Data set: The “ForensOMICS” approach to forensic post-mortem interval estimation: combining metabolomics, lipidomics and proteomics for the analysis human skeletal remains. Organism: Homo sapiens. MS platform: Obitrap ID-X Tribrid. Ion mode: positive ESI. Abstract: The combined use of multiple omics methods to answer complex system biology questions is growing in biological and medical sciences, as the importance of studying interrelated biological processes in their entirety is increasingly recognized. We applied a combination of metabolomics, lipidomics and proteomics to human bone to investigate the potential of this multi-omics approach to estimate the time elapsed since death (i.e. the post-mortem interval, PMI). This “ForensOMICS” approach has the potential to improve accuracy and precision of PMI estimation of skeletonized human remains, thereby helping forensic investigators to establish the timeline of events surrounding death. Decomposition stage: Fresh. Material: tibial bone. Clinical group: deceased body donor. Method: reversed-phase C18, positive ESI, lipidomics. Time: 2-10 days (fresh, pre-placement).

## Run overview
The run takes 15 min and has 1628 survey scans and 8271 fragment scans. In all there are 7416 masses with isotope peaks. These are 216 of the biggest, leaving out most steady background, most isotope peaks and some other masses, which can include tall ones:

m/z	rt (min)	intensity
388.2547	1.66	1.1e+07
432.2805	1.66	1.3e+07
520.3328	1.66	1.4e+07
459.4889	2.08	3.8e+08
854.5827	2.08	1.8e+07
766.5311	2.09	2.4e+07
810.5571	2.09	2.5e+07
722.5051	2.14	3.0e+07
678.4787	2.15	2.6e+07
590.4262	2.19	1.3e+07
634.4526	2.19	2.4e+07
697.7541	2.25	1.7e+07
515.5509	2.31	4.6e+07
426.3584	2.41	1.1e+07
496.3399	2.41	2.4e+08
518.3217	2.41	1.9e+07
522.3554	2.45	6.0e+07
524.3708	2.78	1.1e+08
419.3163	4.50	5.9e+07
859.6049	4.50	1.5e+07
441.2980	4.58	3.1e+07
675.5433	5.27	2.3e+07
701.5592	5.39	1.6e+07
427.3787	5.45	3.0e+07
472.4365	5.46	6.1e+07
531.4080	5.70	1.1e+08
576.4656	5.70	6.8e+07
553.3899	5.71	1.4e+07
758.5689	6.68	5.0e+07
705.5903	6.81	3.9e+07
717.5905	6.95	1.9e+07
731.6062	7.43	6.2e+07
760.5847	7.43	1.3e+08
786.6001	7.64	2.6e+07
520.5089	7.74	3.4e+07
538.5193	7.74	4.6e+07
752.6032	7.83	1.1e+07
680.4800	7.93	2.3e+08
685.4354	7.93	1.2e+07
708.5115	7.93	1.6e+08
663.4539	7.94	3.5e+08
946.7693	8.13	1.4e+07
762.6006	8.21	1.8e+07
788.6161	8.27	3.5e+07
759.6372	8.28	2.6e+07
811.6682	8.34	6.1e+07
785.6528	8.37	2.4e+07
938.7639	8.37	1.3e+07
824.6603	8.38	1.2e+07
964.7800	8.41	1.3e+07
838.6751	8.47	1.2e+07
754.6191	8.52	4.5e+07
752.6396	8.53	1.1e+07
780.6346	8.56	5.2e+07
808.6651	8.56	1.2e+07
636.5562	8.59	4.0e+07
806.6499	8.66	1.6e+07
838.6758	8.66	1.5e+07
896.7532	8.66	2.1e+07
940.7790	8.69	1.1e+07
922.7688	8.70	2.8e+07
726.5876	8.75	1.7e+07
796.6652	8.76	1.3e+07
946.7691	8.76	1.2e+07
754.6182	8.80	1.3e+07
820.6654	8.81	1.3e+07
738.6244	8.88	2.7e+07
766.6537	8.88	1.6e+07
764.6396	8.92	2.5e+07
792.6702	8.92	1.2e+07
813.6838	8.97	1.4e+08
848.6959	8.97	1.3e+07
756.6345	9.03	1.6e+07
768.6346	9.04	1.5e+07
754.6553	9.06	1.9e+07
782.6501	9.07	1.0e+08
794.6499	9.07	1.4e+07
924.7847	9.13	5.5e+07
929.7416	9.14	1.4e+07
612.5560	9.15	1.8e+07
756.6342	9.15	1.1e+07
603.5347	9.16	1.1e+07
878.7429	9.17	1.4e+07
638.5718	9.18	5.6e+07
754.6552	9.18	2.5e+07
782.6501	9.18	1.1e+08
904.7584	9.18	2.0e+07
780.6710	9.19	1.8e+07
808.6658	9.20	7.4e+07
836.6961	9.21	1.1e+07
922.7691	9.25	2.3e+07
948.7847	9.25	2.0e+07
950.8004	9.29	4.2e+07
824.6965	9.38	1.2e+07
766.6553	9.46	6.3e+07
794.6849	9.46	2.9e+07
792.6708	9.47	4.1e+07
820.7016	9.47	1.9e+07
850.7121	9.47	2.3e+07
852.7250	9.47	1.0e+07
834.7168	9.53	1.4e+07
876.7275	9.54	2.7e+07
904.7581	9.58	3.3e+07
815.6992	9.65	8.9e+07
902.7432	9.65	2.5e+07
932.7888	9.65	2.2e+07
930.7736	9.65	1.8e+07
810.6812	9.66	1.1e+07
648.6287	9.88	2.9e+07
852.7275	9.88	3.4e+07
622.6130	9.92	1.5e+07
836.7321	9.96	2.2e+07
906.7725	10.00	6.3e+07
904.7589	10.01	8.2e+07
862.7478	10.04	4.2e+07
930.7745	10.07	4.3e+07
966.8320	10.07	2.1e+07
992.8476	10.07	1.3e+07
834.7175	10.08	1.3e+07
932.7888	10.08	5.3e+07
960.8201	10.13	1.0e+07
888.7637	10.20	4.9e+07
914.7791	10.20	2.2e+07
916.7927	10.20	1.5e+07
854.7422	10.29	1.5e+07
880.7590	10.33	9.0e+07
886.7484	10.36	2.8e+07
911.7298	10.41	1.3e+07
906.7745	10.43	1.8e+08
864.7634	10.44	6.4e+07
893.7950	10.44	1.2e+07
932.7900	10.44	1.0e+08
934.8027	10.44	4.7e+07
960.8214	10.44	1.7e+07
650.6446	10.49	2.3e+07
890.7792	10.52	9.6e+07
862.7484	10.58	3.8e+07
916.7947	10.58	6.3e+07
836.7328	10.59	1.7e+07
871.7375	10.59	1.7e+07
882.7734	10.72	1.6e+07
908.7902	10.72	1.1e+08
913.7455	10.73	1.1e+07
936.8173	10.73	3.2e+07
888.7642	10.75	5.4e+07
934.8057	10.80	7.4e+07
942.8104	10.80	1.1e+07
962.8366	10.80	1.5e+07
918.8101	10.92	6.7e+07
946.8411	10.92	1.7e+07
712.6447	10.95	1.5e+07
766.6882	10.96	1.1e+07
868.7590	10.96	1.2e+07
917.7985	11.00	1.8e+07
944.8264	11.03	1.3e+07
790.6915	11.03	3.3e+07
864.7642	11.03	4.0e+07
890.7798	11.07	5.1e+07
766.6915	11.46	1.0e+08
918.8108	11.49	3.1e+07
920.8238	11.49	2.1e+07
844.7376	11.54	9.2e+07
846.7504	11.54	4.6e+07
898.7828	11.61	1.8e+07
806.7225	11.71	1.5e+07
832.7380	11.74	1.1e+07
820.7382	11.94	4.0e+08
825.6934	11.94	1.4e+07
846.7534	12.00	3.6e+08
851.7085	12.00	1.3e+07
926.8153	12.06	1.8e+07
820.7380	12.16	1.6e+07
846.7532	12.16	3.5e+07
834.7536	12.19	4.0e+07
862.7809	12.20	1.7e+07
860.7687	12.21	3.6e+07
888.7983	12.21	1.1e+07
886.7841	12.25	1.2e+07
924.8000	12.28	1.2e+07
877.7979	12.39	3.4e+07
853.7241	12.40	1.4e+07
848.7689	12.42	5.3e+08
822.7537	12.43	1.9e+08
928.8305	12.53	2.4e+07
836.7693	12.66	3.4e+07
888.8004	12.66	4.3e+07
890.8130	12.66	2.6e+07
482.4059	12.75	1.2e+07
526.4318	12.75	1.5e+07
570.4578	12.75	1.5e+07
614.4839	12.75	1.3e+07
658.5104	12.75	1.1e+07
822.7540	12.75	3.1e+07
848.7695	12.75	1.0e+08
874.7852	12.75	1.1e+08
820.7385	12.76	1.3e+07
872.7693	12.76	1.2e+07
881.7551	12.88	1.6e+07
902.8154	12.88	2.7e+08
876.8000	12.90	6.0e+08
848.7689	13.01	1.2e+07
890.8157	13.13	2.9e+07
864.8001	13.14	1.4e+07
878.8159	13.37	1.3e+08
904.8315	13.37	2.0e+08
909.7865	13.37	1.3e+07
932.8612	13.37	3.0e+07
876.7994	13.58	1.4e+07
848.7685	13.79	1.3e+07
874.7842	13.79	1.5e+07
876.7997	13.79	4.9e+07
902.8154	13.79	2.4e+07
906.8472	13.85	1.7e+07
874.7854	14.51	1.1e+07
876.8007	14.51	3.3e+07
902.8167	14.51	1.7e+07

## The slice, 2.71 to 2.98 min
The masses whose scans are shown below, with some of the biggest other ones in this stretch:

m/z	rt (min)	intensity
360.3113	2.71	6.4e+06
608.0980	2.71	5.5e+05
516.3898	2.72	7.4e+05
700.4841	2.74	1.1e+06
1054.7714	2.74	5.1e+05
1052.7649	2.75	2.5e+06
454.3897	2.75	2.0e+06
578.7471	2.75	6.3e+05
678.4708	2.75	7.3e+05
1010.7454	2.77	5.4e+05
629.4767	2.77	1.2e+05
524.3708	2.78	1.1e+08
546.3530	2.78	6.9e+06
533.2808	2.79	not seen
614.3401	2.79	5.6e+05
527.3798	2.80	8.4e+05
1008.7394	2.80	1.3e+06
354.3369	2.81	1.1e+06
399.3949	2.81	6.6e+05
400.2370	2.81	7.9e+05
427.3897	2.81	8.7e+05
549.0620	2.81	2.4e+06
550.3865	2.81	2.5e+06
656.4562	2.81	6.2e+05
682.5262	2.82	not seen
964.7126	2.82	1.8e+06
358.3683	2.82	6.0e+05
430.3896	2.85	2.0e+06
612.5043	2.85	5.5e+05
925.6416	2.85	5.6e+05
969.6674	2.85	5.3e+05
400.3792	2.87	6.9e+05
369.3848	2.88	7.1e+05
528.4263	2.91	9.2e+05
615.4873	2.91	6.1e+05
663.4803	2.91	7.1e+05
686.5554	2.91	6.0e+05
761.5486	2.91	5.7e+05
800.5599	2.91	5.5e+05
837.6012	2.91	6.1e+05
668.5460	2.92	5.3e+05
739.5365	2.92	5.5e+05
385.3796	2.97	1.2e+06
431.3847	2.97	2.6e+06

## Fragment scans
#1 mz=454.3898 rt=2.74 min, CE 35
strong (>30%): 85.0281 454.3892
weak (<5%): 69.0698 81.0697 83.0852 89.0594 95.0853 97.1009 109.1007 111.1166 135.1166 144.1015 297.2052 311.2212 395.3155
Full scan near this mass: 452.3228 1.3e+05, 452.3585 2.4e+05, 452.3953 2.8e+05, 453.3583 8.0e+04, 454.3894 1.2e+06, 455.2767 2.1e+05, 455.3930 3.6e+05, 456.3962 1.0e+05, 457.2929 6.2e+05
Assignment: CAR 20:1, C27H51NO4, [M+H]+; acylcarnitine by its class-specific fragments. Double-bond position and branching are not determined.
Peak formulas, by exact mass:
- m/z 85.0281 C4H5O2+
- m/z 454.3892 precursor

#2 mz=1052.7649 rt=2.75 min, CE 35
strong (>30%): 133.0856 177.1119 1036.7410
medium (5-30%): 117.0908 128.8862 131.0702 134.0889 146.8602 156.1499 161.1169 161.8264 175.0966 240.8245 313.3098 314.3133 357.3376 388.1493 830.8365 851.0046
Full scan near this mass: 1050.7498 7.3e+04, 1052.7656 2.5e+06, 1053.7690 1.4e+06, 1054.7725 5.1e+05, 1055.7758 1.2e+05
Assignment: Small ions: 161.1169 C8H17O3+, 131.0702 C6H11O3+, 117.0908 C6H13O2+. Formula: undetermined. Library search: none.

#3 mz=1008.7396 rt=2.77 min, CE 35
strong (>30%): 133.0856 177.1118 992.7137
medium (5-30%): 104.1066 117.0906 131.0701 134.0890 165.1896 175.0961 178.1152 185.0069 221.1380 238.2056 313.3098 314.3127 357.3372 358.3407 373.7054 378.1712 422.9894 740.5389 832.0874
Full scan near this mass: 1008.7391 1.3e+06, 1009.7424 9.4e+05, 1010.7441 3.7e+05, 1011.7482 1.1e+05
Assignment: Small ions: 131.0701 C6H11O3+, 117.0906 C6H13O2+, 104.1066 C5H14NO+. Formula: undetermined. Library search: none.

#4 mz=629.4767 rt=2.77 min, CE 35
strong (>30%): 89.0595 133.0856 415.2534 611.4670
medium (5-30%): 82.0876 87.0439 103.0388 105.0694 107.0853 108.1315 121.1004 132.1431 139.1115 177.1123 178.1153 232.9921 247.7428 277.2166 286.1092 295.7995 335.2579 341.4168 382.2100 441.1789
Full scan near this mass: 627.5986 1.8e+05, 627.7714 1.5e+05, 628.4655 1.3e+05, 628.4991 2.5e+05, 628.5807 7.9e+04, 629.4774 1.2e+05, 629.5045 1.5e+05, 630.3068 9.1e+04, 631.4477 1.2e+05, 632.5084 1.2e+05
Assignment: Ion formula probably C39H65O6+. The spectrum may be mixed.
Peak formulas, by exact mass:
- m/z 87.0439 C4H7O2+
- m/z 103.0388 C4H7O3+
- m/z 105.0694 C8H9+
- m/z 107.0853 C8H11+
- m/z 121.1004 C9H13+
- m/z 139.1115 C9H15O+
- m/z 277.2166 C18H29O2+
- m/z 335.2579 C21H35O3+
- m/z 611.4670 C39H63O5+

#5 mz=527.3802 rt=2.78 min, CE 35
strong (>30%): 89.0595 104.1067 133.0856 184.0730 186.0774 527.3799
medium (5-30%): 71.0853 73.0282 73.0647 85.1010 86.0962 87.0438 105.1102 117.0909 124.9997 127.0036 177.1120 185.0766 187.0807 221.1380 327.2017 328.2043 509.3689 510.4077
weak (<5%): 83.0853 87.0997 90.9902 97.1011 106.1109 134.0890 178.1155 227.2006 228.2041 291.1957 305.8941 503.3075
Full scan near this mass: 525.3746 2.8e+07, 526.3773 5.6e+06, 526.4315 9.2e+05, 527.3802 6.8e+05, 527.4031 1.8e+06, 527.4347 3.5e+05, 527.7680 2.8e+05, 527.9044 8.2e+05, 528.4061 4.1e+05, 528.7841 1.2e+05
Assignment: Small ions: 117.0909 C6H13O2+, 104.1067 C5H14NO+, 89.0595 C4H9O2+, 87.0438 C4H7O2+, 86.0962 C5H12N+, 85.1010 C6H13+, 73.0647 C4H9O+, 73.0282 C3H5O2+, 71.0853 C5H11+. Commonly read as 104.1067 (choline), 89.0595 (polyethylene glycol unit), though other structures fit. Formula candidates: C25H56N2O7P+ 0.20. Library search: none. The spectrum may be mixed.

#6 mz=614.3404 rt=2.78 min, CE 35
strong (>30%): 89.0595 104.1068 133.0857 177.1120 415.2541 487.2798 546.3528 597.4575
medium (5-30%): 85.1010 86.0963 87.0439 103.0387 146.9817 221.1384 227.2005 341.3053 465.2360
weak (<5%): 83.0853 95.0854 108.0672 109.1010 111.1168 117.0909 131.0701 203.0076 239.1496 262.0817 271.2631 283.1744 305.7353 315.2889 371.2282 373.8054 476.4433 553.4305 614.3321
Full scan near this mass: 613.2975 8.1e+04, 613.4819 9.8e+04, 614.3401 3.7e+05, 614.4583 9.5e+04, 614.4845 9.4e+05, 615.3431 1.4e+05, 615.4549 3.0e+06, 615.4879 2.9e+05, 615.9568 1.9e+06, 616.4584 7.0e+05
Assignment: Small ions: 104.1068 C5H14NO+, 103.0387 C4H7O3+, 89.0595 C4H9O2+, 87.0439 C4H7O2+, 86.0963 C5H12N+, 85.1010 C6H13+. Commonly read as 104.1068 (choline), 89.0595 (polyethylene glycol unit), though other structures fit. Formula: undetermined. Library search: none. The spectrum may be mixed.

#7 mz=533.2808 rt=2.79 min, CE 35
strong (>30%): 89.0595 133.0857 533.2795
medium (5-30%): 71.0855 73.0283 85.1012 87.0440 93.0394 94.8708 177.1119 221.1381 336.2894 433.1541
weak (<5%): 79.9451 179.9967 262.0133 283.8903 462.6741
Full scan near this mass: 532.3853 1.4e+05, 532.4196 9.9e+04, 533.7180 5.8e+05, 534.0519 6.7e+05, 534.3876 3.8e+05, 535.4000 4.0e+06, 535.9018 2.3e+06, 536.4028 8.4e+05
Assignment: Likely formula C35H36N2O3 ([M+H]+, ion C35H37N2O3+). Likely class: Benzopyrans. This scan alone may not settle the call.
Possible structures for C35H36N2O3 [M+H]+ (probability):
- 2-Anilino-3-methyl-6-(dibutylamino)fluoran, CCCCN(CCCC)c1ccc2c(c1)Oc1cc(C)c(Nc3ccccc3)cc1C21OC(=O)c2ccccc21 0.22
- CCCCCCN(CC)c1ccc2c(c1)Oc1cc(C)c(Nc3ccccc3)cc1C21OC(=O)c2ccccc21 0.08
- CCCCN(CCCC)c1ccc2c(c1)Oc1cc(Nc3ccccc3)c(C)cc1C21OC(=O)c2ccccc21 0.03
- CCCCN(CCCC)c1ccc2c(c1)C1(OC(=O)c3ccccc31)c1cc(Nc3ccccc3)c(C)cc1O2 0.03
- none of these 0.64
Peak formulas, by exact mass:
- m/z 71.0855 C5H11+
- m/z 73.0283 C3H5O2+
- m/z 85.1012 C6H13+
- m/z 87.0440 C4H7O2+
- m/z 433.1541 C28H21N2O3+
- m/z 533.2795 precursor

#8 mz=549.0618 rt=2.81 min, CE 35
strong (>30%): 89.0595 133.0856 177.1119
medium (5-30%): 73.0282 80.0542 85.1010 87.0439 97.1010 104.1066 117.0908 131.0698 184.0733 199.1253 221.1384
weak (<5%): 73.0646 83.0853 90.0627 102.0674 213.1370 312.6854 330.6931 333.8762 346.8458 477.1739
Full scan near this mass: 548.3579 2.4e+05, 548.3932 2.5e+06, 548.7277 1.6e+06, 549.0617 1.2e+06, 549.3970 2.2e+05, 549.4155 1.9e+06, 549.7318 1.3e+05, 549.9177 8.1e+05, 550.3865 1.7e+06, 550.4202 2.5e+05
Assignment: Small ions: 131.0698 C6H11O3+, 117.0908 C6H13O2+, 104.1066 C5H14NO+, 97.1010 C7H13+, 89.0595 C4H9O2+, 87.0439 C4H7O2+, 85.1010 C6H13+, 73.0282 C3H5O2+. Commonly read as 89.0595 (polyethylene glycol unit), though other structures fit. Formula candidates: C14H23N4O15P2+ 0.37. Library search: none. The spectrum may be mixed.

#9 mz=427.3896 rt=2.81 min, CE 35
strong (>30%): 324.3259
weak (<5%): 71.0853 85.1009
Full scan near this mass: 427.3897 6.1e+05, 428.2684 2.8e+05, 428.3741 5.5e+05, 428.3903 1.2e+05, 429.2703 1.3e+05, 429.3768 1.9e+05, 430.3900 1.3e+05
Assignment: [M+H]+ of C25H50N2O3; a weak lead is carboxymethyl-dimethyl-[3-(octadecanoylamino)propyl]azanium, CCCCCCCCCCCCCCCCCC(=O)NCCC[N+](C)(C)CC(=O)[O-] or something close to it.
Peak formulas, by exact mass:
- m/z 324.3259 C21H42NO+

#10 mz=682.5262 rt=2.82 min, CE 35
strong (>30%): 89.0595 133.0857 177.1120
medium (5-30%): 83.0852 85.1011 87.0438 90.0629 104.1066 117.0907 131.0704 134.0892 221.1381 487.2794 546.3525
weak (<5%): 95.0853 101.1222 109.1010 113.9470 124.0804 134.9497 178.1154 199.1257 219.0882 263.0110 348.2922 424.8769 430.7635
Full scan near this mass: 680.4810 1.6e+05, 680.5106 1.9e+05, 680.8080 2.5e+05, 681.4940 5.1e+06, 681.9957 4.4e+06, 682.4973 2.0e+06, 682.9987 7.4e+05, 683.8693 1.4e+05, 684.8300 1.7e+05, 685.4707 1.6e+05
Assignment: Small ions: 131.0704 C6H11O3+, 117.0907 C6H13O2+, 104.1066 C5H14NO+, 89.0595 C4H9O2+, 87.0438 C4H7O2+, 85.1011 C6H13+, 83.0852 C6H11+. Commonly read as 89.0595 (polyethylene glycol unit), though other structures fit. Formula candidates: C39H72NO8+ 0.21. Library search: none.

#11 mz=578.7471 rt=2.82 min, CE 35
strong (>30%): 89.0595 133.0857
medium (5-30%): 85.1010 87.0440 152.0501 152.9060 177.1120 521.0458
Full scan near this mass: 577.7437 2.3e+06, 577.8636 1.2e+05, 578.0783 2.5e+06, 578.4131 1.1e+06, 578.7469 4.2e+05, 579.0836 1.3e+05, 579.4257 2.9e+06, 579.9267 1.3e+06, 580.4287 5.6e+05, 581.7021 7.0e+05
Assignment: Small ions: 89.0595 C4H9O2+, 87.0440 C4H7O2+, 85.1010 C6H13+. Commonly read as 89.0595 (polyethylene glycol unit), though other structures fit. Formula: undetermined. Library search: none. The spectrum may be mixed.

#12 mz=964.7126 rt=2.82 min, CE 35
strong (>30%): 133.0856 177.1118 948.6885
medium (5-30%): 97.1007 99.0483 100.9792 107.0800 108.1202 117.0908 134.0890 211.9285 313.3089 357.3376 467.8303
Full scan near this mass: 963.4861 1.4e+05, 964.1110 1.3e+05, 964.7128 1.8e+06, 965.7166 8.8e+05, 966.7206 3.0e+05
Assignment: Ion formula C48H102NO17+; adduct and structure open.
Peak formulas, by exact mass:
- m/z 97.1007 C7H13+
- m/z 117.0908 C6H13O2+
- m/z 313.3089 C20H41O2+
- m/z 357.3376 C25H43N+•

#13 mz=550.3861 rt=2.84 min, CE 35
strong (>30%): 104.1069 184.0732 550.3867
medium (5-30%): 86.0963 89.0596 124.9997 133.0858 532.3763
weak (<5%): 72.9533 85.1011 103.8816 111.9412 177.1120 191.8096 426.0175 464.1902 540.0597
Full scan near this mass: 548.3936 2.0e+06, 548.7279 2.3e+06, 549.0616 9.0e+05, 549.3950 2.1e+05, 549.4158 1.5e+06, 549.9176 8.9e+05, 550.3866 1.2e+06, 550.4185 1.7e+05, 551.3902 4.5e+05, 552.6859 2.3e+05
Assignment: lysophosphatidylcholine; LPC 20:1; C28H56NO7P; [M+H]+.
Peak formulas, by exact mass:
- m/z 86.0963 C5H12N+
- m/z 104.1069 C5H14NO+
- m/z 124.9997 C2H6O4P+
- m/z 184.0732 C5H15NO4P+
- m/z 532.3763 C28H55NO6P+
- m/z 550.3867 precursor

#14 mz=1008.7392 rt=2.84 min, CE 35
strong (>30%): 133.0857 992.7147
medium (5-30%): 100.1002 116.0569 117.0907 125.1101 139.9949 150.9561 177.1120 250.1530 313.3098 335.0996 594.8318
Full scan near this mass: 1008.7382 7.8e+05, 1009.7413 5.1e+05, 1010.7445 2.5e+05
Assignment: Small ions: 117.0907 C6H13O2+. Formula: undetermined. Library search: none.

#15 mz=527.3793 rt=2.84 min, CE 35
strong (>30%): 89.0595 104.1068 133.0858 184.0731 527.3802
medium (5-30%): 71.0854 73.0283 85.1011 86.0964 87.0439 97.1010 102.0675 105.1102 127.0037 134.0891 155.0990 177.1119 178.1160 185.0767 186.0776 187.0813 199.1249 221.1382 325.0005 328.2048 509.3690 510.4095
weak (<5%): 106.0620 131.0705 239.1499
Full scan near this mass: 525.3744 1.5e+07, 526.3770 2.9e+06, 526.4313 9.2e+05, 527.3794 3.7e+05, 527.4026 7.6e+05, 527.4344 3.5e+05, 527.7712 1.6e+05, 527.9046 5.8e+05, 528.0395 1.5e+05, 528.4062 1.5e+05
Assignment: Small ions: 104.1068 C5H14NO+, 97.1010 C7H13+, 89.0595 C4H9O2+, 87.0439 C4H7O2+, 86.0964 C5H12N+, 85.1011 C6H13+, 73.0283 C3H5O2+, 71.0854 C5H11+. Commonly read as 104.1068 (choline), 89.0595 (polyethylene glycol unit), though other structures fit. Formula: undetermined. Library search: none. The spectrum may be mixed.

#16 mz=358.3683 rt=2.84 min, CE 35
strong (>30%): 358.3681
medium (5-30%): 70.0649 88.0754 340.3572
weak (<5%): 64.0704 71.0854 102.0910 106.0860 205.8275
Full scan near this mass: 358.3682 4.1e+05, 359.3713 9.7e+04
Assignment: Ion formula C22H48NO2+; adduct and structure open.
Peak formulas, by exact mass:
- m/z 71.0854 C5H11+
- m/z 340.3572 C22H46NO+
- m/z 358.3681 precursor

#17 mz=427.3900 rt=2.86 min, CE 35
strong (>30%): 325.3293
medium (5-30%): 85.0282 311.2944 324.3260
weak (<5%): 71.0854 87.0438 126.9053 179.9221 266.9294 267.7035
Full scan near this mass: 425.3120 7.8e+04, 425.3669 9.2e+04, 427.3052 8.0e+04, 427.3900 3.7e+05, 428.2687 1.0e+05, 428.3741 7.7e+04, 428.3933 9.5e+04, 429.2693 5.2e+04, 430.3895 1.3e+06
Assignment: Ion formula probably C25H51N2O3+. This scan alone may not settle the call. Much of the strong signal is not assigned to this ion.

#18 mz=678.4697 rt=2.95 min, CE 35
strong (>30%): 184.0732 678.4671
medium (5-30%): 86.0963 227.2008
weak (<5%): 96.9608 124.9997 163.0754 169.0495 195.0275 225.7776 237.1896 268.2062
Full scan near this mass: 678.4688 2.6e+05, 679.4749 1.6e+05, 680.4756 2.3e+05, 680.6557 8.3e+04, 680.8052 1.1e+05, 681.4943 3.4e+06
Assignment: Ion formula C35H69NO9P+; adduct and structure open.
Peak formulas, by exact mass:
- m/z 86.0963 C5H12N+
- m/z 124.9997 C2H6O4P+
- m/z 184.0732 C5H15NO4P+
- m/z 227.2008 C14H27O2+
- m/z 678.4671 precursor

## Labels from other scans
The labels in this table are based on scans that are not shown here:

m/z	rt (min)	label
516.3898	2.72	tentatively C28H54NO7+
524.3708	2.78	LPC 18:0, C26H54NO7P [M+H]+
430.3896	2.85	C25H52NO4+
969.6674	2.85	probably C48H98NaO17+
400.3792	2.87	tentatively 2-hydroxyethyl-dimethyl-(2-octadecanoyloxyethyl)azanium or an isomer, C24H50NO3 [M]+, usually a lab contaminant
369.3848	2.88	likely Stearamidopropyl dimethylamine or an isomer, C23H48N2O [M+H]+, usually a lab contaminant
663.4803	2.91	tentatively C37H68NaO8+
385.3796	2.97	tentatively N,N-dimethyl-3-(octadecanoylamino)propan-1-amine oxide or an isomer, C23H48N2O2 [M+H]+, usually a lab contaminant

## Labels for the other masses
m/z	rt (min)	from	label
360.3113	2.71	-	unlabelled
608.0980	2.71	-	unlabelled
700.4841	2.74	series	probably a PEG-type polymer or detergent, one of a series with steps of C2H4O
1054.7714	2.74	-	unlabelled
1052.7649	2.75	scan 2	unlabelled
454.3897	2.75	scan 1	CAR 20:1, C27H51NO4 [M+H]+
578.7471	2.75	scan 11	unlabelled
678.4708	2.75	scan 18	C35H69NO9P+
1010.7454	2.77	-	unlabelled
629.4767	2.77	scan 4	tentatively C39H65O6+ (the spectrum may be mixed)
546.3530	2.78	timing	probably [M+Na]+ of the molecule that gives 524.3708 (LPC 18:0)
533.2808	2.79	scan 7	probably C35H36N2O3 [M+H]+ (not in the survey scan, so doubtful)
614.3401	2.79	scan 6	unlabelled
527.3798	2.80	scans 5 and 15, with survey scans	probably an isotope peak of 524.3708
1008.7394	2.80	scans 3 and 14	unlabelled
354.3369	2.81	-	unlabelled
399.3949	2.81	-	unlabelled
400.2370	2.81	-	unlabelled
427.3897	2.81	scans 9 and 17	tentatively carboxymethyl-dimethyl-[3-(octadecanoylamino)propyl]azanium or an isomer, C25H50N2O3 [M+H]+, usually a lab contaminant
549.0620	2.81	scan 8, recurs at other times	unlabelled (perhaps background, or a peak's tail)
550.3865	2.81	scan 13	LPC 20:1, C28H56NO7P [M+H]+
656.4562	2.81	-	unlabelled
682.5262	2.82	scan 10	unlabelled
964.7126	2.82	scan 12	C48H102NO17+
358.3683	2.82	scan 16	C22H48NO2+
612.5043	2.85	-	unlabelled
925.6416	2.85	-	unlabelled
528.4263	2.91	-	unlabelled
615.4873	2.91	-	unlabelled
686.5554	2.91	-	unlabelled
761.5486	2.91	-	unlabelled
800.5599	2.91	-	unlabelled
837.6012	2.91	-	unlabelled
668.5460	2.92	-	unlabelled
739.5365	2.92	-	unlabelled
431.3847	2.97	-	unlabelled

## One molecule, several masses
- At 2.78 min, 2 masses probably come from one molecule, LPC 18:0 (C26H54NO7P): 524.3708 [M+H]+ and 546.3530 [M+Na]+.